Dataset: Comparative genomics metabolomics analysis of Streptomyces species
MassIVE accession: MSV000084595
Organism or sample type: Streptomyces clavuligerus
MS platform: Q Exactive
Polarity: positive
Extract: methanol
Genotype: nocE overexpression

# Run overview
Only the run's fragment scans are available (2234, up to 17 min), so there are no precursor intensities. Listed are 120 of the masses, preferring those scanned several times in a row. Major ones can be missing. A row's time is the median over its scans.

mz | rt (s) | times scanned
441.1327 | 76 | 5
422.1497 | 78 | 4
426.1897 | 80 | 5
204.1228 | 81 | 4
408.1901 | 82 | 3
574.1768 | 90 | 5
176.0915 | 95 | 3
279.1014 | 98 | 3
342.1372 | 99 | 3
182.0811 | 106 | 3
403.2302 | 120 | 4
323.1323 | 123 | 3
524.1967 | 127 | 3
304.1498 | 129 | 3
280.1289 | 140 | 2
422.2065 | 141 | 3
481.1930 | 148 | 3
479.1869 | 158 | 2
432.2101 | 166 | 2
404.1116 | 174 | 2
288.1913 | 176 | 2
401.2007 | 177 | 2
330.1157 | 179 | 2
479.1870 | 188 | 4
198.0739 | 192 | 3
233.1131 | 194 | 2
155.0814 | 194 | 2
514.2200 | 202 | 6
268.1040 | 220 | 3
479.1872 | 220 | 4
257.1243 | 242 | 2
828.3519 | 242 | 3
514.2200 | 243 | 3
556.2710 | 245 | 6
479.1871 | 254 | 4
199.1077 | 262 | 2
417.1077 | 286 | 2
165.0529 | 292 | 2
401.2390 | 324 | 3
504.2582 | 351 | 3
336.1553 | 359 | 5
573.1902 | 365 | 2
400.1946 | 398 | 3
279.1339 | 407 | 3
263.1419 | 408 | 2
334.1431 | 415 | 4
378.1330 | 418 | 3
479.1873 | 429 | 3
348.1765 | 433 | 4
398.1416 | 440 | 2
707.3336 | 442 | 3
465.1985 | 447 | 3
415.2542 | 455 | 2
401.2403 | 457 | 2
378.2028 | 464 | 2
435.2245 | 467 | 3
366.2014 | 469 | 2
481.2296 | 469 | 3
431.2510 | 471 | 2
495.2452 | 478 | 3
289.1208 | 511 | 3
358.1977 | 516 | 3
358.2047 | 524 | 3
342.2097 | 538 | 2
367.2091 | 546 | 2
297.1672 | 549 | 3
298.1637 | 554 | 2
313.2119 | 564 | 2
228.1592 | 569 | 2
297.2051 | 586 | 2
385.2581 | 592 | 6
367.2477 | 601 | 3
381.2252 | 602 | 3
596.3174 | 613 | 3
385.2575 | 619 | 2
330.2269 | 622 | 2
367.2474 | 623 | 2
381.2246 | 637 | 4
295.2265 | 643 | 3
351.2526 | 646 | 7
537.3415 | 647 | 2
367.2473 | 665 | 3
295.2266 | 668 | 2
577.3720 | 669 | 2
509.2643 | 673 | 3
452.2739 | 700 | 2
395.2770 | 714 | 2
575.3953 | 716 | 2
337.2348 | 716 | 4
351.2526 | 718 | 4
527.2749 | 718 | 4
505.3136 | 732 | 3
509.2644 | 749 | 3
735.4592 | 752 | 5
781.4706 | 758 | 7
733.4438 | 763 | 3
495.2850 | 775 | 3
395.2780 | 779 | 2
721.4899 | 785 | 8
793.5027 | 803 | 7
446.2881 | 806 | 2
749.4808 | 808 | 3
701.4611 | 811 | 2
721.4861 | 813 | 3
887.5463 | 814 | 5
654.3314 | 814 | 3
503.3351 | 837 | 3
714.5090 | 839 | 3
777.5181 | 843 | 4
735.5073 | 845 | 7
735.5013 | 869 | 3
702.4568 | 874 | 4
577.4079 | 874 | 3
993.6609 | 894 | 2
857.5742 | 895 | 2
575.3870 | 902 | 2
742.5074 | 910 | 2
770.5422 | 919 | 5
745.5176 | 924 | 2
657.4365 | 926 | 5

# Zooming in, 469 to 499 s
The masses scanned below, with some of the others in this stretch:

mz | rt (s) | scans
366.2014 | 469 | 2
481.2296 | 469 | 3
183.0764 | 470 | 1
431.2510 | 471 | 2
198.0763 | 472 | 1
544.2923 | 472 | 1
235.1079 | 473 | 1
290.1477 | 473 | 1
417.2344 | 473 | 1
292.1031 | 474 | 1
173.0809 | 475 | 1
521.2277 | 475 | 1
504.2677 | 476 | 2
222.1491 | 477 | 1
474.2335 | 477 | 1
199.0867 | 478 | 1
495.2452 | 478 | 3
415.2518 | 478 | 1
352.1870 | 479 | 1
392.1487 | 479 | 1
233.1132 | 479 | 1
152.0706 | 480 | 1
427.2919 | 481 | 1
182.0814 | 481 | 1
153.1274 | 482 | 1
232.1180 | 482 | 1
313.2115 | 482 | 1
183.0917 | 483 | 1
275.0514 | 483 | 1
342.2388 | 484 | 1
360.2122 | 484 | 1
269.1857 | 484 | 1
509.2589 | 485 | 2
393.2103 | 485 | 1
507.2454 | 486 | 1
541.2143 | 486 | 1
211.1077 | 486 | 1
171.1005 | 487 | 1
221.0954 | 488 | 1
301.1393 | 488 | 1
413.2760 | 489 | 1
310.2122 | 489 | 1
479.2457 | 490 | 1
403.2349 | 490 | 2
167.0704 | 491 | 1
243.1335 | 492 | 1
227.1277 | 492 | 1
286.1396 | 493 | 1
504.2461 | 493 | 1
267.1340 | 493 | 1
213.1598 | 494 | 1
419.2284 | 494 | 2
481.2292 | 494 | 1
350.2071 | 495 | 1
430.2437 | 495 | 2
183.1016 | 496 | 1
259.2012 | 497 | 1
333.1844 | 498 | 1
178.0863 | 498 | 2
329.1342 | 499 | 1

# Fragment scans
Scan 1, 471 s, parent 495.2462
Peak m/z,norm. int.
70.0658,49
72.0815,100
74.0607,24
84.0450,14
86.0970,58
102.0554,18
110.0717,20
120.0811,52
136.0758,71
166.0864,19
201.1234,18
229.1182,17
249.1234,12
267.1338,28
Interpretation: Ion formula probably C23H35N4O8+. A better scan would help confirm this.
Peak assignments:
  70.0658 C4H8N+
  72.0815 C4H10N+
  74.0607 C3H8NO+
  84.0450 C4H6NO+
  86.0970 C5H12N+
  102.0554 C4H8NO2+
  110.0717 C5H8N3+
  120.0811 C8H10N+
  136.0758 C8H10NO+
  166.0864 C9H12NO2+
  201.1234 C9H17N2O3+
  229.1182 C10H17N2O4+
  249.1234 C13H17N2O3+
  267.1338 C13H19N2O4+

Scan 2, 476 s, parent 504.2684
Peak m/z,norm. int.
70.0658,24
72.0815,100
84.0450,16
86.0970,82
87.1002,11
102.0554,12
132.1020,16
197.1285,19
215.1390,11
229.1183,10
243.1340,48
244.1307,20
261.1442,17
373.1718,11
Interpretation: Low-mass fragments fit 132.1020 C6H14NO2+, 102.0554 C4H8NO2+, 86.0970 C5H12N+, 84.0450 C4H6NO+, 72.0815 C4H10N+, 70.0658 C4H8N+. Formula candidates: C26H38N3O7+, score 0.12. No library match.

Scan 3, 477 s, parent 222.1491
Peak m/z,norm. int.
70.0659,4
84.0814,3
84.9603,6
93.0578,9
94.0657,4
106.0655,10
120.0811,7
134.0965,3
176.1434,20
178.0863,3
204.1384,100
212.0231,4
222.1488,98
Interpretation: Composition C13H20NO2+; not identified further.
Peak assignments:
  106.0655 C7H8N+
  120.0811 C8H10N+
  176.1434 C12H18N+ (loss of CH2O2)
  204.1384 C13H18NO+ (loss of H2O)
  222.1488 C13H20NO2+ (precursor)

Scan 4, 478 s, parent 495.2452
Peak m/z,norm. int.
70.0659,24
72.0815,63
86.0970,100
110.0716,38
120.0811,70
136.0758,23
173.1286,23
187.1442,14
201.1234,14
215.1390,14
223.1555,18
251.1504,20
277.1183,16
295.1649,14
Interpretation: Ion C23H35N4O8+, likely [M+H]+ of C23H34N4O8; structure open.
Peak assignments:
  70.0659 C4H8N+
  72.0815 C4H10N+
  86.0970 C5H12N+
  110.0716 C5H8N3+
  120.0811 C8H10N+
  136.0758 C8H10NO+
  173.1286 C8H17N2O2+
  187.1442 C9H19N2O2+
  201.1234 C9H17N2O3+
  215.1390 C10H19N2O3+
  223.1555 C11H19N4O+
  251.1504 C12H19N4O2+
  277.1183 C14H17N2O4+
  295.1649 C15H23N2O4+

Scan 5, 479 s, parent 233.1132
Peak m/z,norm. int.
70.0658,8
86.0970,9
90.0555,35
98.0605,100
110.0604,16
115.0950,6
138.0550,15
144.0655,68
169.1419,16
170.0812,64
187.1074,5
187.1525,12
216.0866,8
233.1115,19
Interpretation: Ion C9H17N2O5+, likely [M+H]+ of C9H16N2O5; structure open. Likely class: Carboxylic acids and derivatives.
Chance of each structure for C9H16N2O5 [M+H]+:
  CC(NC(=O)CCCC(N)C(=O)O)C(=O)O (in silico) 13%
  not listed 87%
Peak assignments:
  70.0658 C4H8N+
  86.0970 C5H12N+
  90.0555 C3H8NO2+
  98.0605 C5H8NO+
  110.0604 C6H8NO+
  138.0550 C7H8NO2+
  144.0655 C6H10NO3+ (loss of C3H7NO2)
  170.0812 C8H12NO3+ (loss of CH5NO2)
  187.1074 C8H15N2O3+ (loss of CH2O2)
  216.0866 C9H14NO5+ (loss of NH3)
  233.1115 C9H17N2O5+ (precursor)

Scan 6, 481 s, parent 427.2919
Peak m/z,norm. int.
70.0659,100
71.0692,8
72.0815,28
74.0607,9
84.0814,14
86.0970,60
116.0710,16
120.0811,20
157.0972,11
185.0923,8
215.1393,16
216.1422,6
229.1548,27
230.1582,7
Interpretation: Ion formula probably C21H39N4O5+.
Peak assignments:
  70.0659 C4H8N+
  72.0815 C4H10N+
  74.0607 C3H8NO+
  84.0814 C5H10N+
  86.0970 C5H12N+
  116.0710 C5H10NO2+
  120.0811 C8H10N+
  157.0972 C7H13N2O2+
  185.0923 C8H13N2O3+
  215.1393 C10H19N2O3+
  229.1548 C11H21N2O3+

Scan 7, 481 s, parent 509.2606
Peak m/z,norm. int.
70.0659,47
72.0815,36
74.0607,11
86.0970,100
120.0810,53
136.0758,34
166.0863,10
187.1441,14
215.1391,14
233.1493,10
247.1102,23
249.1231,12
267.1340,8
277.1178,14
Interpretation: Ion formula probably C24H37N4O8+.
Peak assignments:
  70.0659 C4H8N+
  72.0815 C4H10N+
  74.0607 C3H8NO+
  86.0970 C5H12N+
  120.0810 C8H10N+
  136.0758 C8H10NO+
  166.0863 C9H12NO2+
  187.1441 C9H19N2O2+
  215.1391 C10H19N2O3+
  233.1493 C10H21N2O4+
  247.1102 C16H13N3+•
  249.1231 C13H17N2O3+
  267.1340 C13H19N2O4+
  277.1178 C14H17N2O4+

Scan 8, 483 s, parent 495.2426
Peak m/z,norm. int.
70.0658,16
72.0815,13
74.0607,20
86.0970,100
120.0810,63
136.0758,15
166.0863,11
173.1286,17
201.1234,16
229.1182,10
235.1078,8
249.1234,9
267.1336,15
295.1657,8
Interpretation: Low-mass fragments fit 173.1286 C8H17N2O2+, 136.0758 C8H10NO+, 120.0810 C8H10N+, 86.0970 C5H12N+, 74.0607 C3H8NO+, 72.0815 C4H10N+, 70.0658 C4H8N+. Formula candidates: C21H36N4NaO8+, score 0.11. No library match.

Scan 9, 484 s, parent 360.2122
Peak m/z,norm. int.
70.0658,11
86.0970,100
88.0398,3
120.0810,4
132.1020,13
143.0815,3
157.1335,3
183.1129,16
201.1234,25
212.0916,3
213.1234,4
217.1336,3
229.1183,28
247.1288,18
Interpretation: Ion C16H30N3O6+, likely [M+H]+ of C16H29N3O6; structure open.
Chance of each structure for C16H29N3O6 [M+H]+:
  Ile-Asp-Ile, CCC(C)C(N)C(=O)NC(CC(=O)O)C(=O)NC(C(=O)O)C(C)CC 13%
  Leu-Asp-Ile, CCC(C)C(NC(=O)C(CC(=O)O)NC(=O)C(N)CC(C)C)C(=O)O 8%
  Ile-Asp-Leu, CCC(C)C(N)C(=O)NC(CC(=O)O)C(=O)NC(CC(C)C)C(=O)O 6%
  Leu-Asp-Leu, CC(C)CC(N)C(=O)NC(CC(=O)O)C(=O)NC(CC(C)C)C(=O)O 6%
  not listed 67%
Peak assignments:
  70.0658 C4H8N+
  86.0970 C5H12N+
  132.1020 C6H14NO2+
  183.1129 C9H15N2O2+
  201.1234 C9H17N2O3+
  213.1234 C10H17N2O3+
  229.1183 C10H17N2O4+
  247.1288 C10H19N2O5+

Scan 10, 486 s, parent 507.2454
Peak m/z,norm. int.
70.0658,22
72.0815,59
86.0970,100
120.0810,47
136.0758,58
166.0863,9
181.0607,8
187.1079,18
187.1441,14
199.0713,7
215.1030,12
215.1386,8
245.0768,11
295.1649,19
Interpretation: Ion formula probably C24H35N4O8+. This spectrum alone may not be enough to confirm it.
Chance of each structure for C24H34N4O8 [M+H]+:
  CC(C)C(NC(=O)C1CCCN1C(=O)C(N)Cc1ccc(O)cc1)C(=O)NC(CCC(=O)O)C(=O)O (in silico) 11%
  not listed 89%
Peak assignments:
  70.0658 C4H8N+
  72.0815 C4H10N+
  86.0970 C5H12N+
  120.0810 C8H10N+
  136.0758 C8H10NO+
  166.0863 C9H12NO2+
  181.0607 C8H9N2O3+
  187.1079 C8H15N2O3+
  187.1441 C9H19N2O2+
  199.0713 C8H11N2O4+
  215.1030 C9H15N2O4+
  215.1386 C10H19N2O3+
  245.0768 C9H13N2O6+
  295.1649 C15H23N2O4+

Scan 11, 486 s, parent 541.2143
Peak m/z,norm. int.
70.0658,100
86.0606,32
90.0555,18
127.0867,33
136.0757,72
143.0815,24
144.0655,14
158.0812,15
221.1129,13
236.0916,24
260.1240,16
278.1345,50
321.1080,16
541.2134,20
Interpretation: Ion formula probably C24H37N4O6S2+.
Peak assignments:
  70.0658 C4H8N+
  86.0606 C4H8NO+
  90.0555 C3H8NO2+
  127.0867 C6H11N2O+
  136.0757 C8H10NO+
  143.0815 C6H11N2O2+
  144.0655 C6H10NO3+
  158.0812 C7H12NO3+
  221.1129 C8H17N2O5+
  236.0916 C12H14NO4+
  260.1240 C10H18N3O5+
  278.1345 C10H20N3O6+
  321.1080 C15H17N2O6+
  541.2134 C24H37N4O6S2+ (precursor)

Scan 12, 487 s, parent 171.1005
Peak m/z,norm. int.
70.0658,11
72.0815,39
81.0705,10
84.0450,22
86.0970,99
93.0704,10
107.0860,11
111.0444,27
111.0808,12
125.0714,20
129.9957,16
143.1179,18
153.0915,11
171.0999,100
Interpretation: Low-mass fragments fit 153.0915 C9H13O2+, 125.0714 C6H9N2O+, 111.0808 C7H11O+, 111.0444 C6H7O2+, 107.0860 C8H11+, 93.0704 C7H9+, 81.0705 C6H9+. No formula scored well. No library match.

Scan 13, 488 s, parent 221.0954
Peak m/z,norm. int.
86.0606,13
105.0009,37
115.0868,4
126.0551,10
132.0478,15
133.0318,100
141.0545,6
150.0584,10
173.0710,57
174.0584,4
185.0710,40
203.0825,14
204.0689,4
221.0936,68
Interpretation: Low-mass fragments fit 86.0606 C4H8NO+. No formula scored well. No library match.

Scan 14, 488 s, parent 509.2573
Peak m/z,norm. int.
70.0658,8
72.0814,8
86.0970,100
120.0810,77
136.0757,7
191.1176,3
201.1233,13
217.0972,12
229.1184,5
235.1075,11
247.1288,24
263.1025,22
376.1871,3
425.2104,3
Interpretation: Low-mass fragments fit 136.0757 C8H10NO+, 120.0810 C8H10N+, 86.0970 C5H12N+, 72.0814 C4H10N+, 70.0658 C4H8N+. No formula scored well. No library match.

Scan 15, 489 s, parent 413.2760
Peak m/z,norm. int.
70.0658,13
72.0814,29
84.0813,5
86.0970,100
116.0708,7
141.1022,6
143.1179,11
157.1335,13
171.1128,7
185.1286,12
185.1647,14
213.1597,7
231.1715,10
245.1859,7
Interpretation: Low-mass fragments fit 171.1128 C8H15N2O2+, 157.1335 C8H17N2O+, 143.1179 C7H15N2O+, 141.1022 C7H13N2O+, 116.0708 C5H10NO2+, 86.0970 C5H12N+, 84.0813 C5H10N+, 72.0814 C4H10N+, 70.0658 C4H8N+. Formula candidates: C20H37N4O5+, score 0.29. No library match.

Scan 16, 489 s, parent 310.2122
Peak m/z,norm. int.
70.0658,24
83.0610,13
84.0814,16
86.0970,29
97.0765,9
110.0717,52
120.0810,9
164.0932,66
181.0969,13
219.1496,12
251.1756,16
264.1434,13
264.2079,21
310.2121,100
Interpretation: Ion formula probably C16H28N3O3+.
Peak assignments:
  70.0658 C4H8N+
  83.0610 C4H7N2+
  84.0814 C5H10N+
  86.0970 C5H12N+
  97.0765 C5H9N2+
  110.0717 C5H8N3+
  120.0810 C8H10N+
  181.0969 C9H13N2O2+
  219.1496 C13H19N2O+ (loss of C3H9NO2)
  251.1756 C14H23N2O2+ (loss of C2H5NO)
  264.2079 C15H26N3O+ (loss of CH2O2)
  310.2121 C16H28N3O3+ (precursor)

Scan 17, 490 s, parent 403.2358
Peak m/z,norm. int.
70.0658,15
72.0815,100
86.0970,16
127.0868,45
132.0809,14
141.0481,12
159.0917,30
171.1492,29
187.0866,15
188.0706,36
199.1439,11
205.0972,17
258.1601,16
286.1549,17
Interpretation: Ion C21H31N4O4+, likely [M+H]+ of C21H30N4O4; structure open.
Chance of each structure for C21H30N4O4 [M+H]+:
  CC(C)C(N)C(=O)NC(Cc1c[nH]c2ccccc12)C(=O)NC(C(=O)O)C(C)C 50%
  not listed 50%
Peak assignments:
  70.0658 C4H8N+
  72.0815 C4H10N+
  86.0970 C5H12N+
  127.0868 C6H11N2O+
  132.0809 C9H10N+
  159.0917 C10H11N2+
  171.1492 C9H19N2O+
  187.0866 C11H11N2O+
  188.0706 C11H10NO2+
  199.1439 C10H19N2O2+
  205.0972 C11H13N2O2+
  258.1601 C15H20N3O+
  286.1549 C16H20N3O2+

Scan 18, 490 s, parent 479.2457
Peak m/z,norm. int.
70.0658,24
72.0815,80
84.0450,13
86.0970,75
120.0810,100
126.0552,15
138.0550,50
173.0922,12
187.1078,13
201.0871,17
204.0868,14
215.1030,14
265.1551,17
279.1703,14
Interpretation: Low-mass fragments fit 173.0922 C7H13N2O3+, 138.0550 C7H8NO2+, 126.0552 C6H8NO2+, 120.0810 C8H10N+, 86.0970 C5H12N+, 84.0450 C4H6NO+, 72.0815 C4H10N+, 70.0658 C4H8N+. Formula candidates: C18H35N6O9+, score 0.15. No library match.

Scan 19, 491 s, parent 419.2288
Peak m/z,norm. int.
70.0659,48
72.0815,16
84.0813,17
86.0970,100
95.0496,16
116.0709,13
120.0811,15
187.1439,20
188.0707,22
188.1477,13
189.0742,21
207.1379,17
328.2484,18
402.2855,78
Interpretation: Low-mass fragments fit 120.0811 C8H10N+, 116.0709 C5H10NO2+, 95.0496 C6H7O+, 86.0970 C5H12N+, 84.0813 C5H10N+, 72.0815 C4H10N+. No formula scored well. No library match.

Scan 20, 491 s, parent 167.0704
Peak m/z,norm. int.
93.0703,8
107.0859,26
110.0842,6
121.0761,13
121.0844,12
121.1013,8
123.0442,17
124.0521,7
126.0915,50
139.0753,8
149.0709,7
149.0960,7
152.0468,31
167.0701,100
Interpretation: Ion C9H11O3+, likely [M+H]+ of C9H10O3; structure open.
Peak assignments:
  93.0703 C7H9+ (loss of C2H2O3)
  123.0442 C7H7O2+ (loss of C2H4O)
  124.0521 C7H8O2+•
  139.0753 C8H11O2+ (loss of CO)
  152.0468 C8H8O3+•
  167.0701 C9H11O3+ (precursor)

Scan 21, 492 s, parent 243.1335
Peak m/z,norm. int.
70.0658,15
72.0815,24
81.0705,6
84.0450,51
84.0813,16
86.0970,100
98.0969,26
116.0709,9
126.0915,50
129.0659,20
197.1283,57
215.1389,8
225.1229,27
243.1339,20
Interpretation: Composition C11H19N2O4+; not identified further.
Peak assignments:
  70.0658 C4H8N+
  72.0815 C4H10N+
  81.0705 C6H9+
  84.0450 C4H6NO+
  84.0813 C5H10N+
  86.0970 C5H12N+
  98.0969 C6H12N+
  116.0709 C5H10NO2+
  126.0915 C7H12NO+
  129.0659 C5H9N2O2+
  197.1283 C10H17N2O2+ (loss of CH2O2)
  215.1389 C10H19N2O3+ (loss of CO)
  225.1229 C11H17N2O3+ (loss of H2O)
  243.1339 C11H19N2O4+ (precursor)

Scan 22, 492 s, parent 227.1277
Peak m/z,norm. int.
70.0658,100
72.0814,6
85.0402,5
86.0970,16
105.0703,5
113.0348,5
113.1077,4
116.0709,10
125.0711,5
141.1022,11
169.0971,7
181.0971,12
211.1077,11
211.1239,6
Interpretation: Low-mass fragments fit 169.0971 C8H13N2O2+, 105.0703 C8H9+, 86.0970 C5H12N+, 72.0814 C4H10N+, 70.0658 C4H8N+. No formula scored well. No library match.

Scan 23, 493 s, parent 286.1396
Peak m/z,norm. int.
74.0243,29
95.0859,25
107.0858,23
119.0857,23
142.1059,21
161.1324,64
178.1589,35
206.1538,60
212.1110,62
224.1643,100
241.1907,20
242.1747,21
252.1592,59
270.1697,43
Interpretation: Ion formula probably C12H20N3O5+. A better scan would help confirm this. Much of the strong signal is not assigned to this ion.

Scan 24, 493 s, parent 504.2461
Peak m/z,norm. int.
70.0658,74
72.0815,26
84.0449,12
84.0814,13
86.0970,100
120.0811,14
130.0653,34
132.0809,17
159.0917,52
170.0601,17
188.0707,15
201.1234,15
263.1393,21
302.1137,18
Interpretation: Ion C24H34N5O7+, likely [M+H]+ of C24H33N5O7; structure open.
Peak assignments:
  70.0658 C4H8N+
  72.0815 C4H10N+
  84.0449 C4H6NO+
  84.0814 C5H10N+
  86.0970 C5H12N+
  120.0811 C8H10N+
  130.0653 C9H8N+
  132.0809 C9H10N+
  159.0917 C10H11N2+
  170.0601 C11H8NO+
  188.0707 C11H10NO2+
  201.1234 C9H17N2O3+
  263.1393 C14H19N2O3+
  302.1137 C15H16N3O4+

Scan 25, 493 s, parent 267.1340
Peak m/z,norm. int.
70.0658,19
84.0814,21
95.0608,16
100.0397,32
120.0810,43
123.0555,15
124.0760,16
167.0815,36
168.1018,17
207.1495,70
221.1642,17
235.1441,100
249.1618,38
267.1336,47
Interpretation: Ion formula probably C13H19N2O4+.
Chance of each structure for C13H18N2O4 [M+H]+:
  H-Thr-Phe-OH, CC(O)C(N)C(=O)NC(Cc1ccccc1)C(=O)O 15%
  not listed 85%
Peak assignments:
  70.0658 C4H8N+
  84.0814 C5H10N+
  95.0608 C5H7N2+
  100.0397 C4H6NO2+
  120.0810 C8H10N+
  123.0555 C6H7N2O+
  124.0760 C7H10NO+
  167.0815 C8H11N2O2+
  168.1018 C9H14NO2+ (loss of C4H5NO2)
  267.1336 C13H19N2O4+ (precursor)

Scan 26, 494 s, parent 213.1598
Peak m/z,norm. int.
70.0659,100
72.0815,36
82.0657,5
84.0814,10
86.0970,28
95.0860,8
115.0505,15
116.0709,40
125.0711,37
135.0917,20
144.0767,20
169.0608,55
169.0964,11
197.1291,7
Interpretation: Ion formula probably C11H21N2O2+.
Peak assignments:
  70.0659 C4H8N+
  72.0815 C4H10N+
  82.0657 C5H8N+
  84.0814 C5H10N+
  86.0970 C5H12N+
  95.0860 C7H11+
  115.0505 C4H7N2O2+ (loss of C7H14)
  116.0709 C5H10NO2+ (loss of C6H11N)
  125.0711 C6H9N2O+ (loss of C5H12O)
  135.0917 C8H11N2+
  169.0964 C8H13N2O2+ (loss of C3H8)
  197.1291 C10H17N2O2+ (loss of CH4)

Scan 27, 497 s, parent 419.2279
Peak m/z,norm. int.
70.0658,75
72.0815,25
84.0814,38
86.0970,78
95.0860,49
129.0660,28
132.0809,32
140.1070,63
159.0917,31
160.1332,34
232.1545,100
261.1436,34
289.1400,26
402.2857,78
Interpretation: Low-mass fragments fit 160.1332 C8H18NO2+, 159.0917 C10H11N2+, 140.1070 C8H14NO+, 132.0809 C9H10N+, 129.0660 C5H9N2O2+, 95.0860 C7H11+, 86.0970 C5H12N+, 84.0814 C5H10N+, 72.0815 C4H10N+, 70.0658 C4H8N+. No formula scored well. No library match.

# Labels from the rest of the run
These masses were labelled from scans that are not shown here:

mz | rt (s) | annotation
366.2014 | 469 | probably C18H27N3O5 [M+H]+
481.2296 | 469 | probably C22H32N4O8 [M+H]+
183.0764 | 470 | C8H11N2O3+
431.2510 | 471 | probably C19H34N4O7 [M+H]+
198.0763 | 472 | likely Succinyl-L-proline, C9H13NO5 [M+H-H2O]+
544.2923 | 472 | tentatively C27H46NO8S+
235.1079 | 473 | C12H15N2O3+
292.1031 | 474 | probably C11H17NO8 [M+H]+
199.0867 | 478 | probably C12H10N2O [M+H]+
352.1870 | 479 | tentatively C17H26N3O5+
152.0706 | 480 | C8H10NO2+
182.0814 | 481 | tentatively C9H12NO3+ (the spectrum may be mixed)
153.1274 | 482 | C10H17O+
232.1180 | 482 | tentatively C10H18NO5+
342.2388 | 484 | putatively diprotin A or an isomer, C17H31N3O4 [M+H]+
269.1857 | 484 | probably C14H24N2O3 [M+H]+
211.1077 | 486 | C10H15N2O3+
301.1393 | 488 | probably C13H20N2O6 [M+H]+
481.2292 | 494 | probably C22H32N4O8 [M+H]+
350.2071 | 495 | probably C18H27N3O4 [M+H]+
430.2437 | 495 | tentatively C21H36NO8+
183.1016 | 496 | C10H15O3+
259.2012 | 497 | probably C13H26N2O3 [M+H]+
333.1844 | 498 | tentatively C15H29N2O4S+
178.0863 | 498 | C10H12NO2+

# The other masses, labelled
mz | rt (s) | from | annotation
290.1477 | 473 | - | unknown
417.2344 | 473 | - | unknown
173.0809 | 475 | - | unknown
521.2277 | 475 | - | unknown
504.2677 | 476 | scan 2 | unknown
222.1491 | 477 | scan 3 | C13H20NO2+
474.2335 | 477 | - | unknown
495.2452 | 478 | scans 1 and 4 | probably C23H34N4O8 [M+H]+
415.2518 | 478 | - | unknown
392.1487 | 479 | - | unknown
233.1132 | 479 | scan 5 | probably C9H16N2O5 [M+H]+
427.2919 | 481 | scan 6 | tentatively C21H39N4O5+
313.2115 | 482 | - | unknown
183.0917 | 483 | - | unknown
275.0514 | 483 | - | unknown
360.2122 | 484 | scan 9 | probably C16H29N3O6 [M+H]+
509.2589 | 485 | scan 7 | tentatively C24H37N4O8+
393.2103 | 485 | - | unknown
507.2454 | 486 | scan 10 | tentatively C24H35N4O8+
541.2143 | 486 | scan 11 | tentatively C24H37N4O6S2+
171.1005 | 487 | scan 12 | unknown
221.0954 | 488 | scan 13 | unknown
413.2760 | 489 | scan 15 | unknown
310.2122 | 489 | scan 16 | tentatively C16H28N3O3+
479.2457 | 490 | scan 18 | unknown
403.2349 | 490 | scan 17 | probably C21H30N4O4 [M+H]+
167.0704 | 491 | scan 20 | probably C9H10O3 [M+H]+
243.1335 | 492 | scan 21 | C11H19N2O4+
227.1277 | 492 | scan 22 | unknown
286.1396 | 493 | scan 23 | tentatively C12H20N3O5+ (the spectrum may be mixed)
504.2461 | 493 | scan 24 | probably C24H33N5O7 [M+H]+
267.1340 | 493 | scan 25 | tentatively C13H19N2O4+
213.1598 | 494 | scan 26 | tentatively C11H21N2O2+
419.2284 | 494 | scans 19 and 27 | unknown
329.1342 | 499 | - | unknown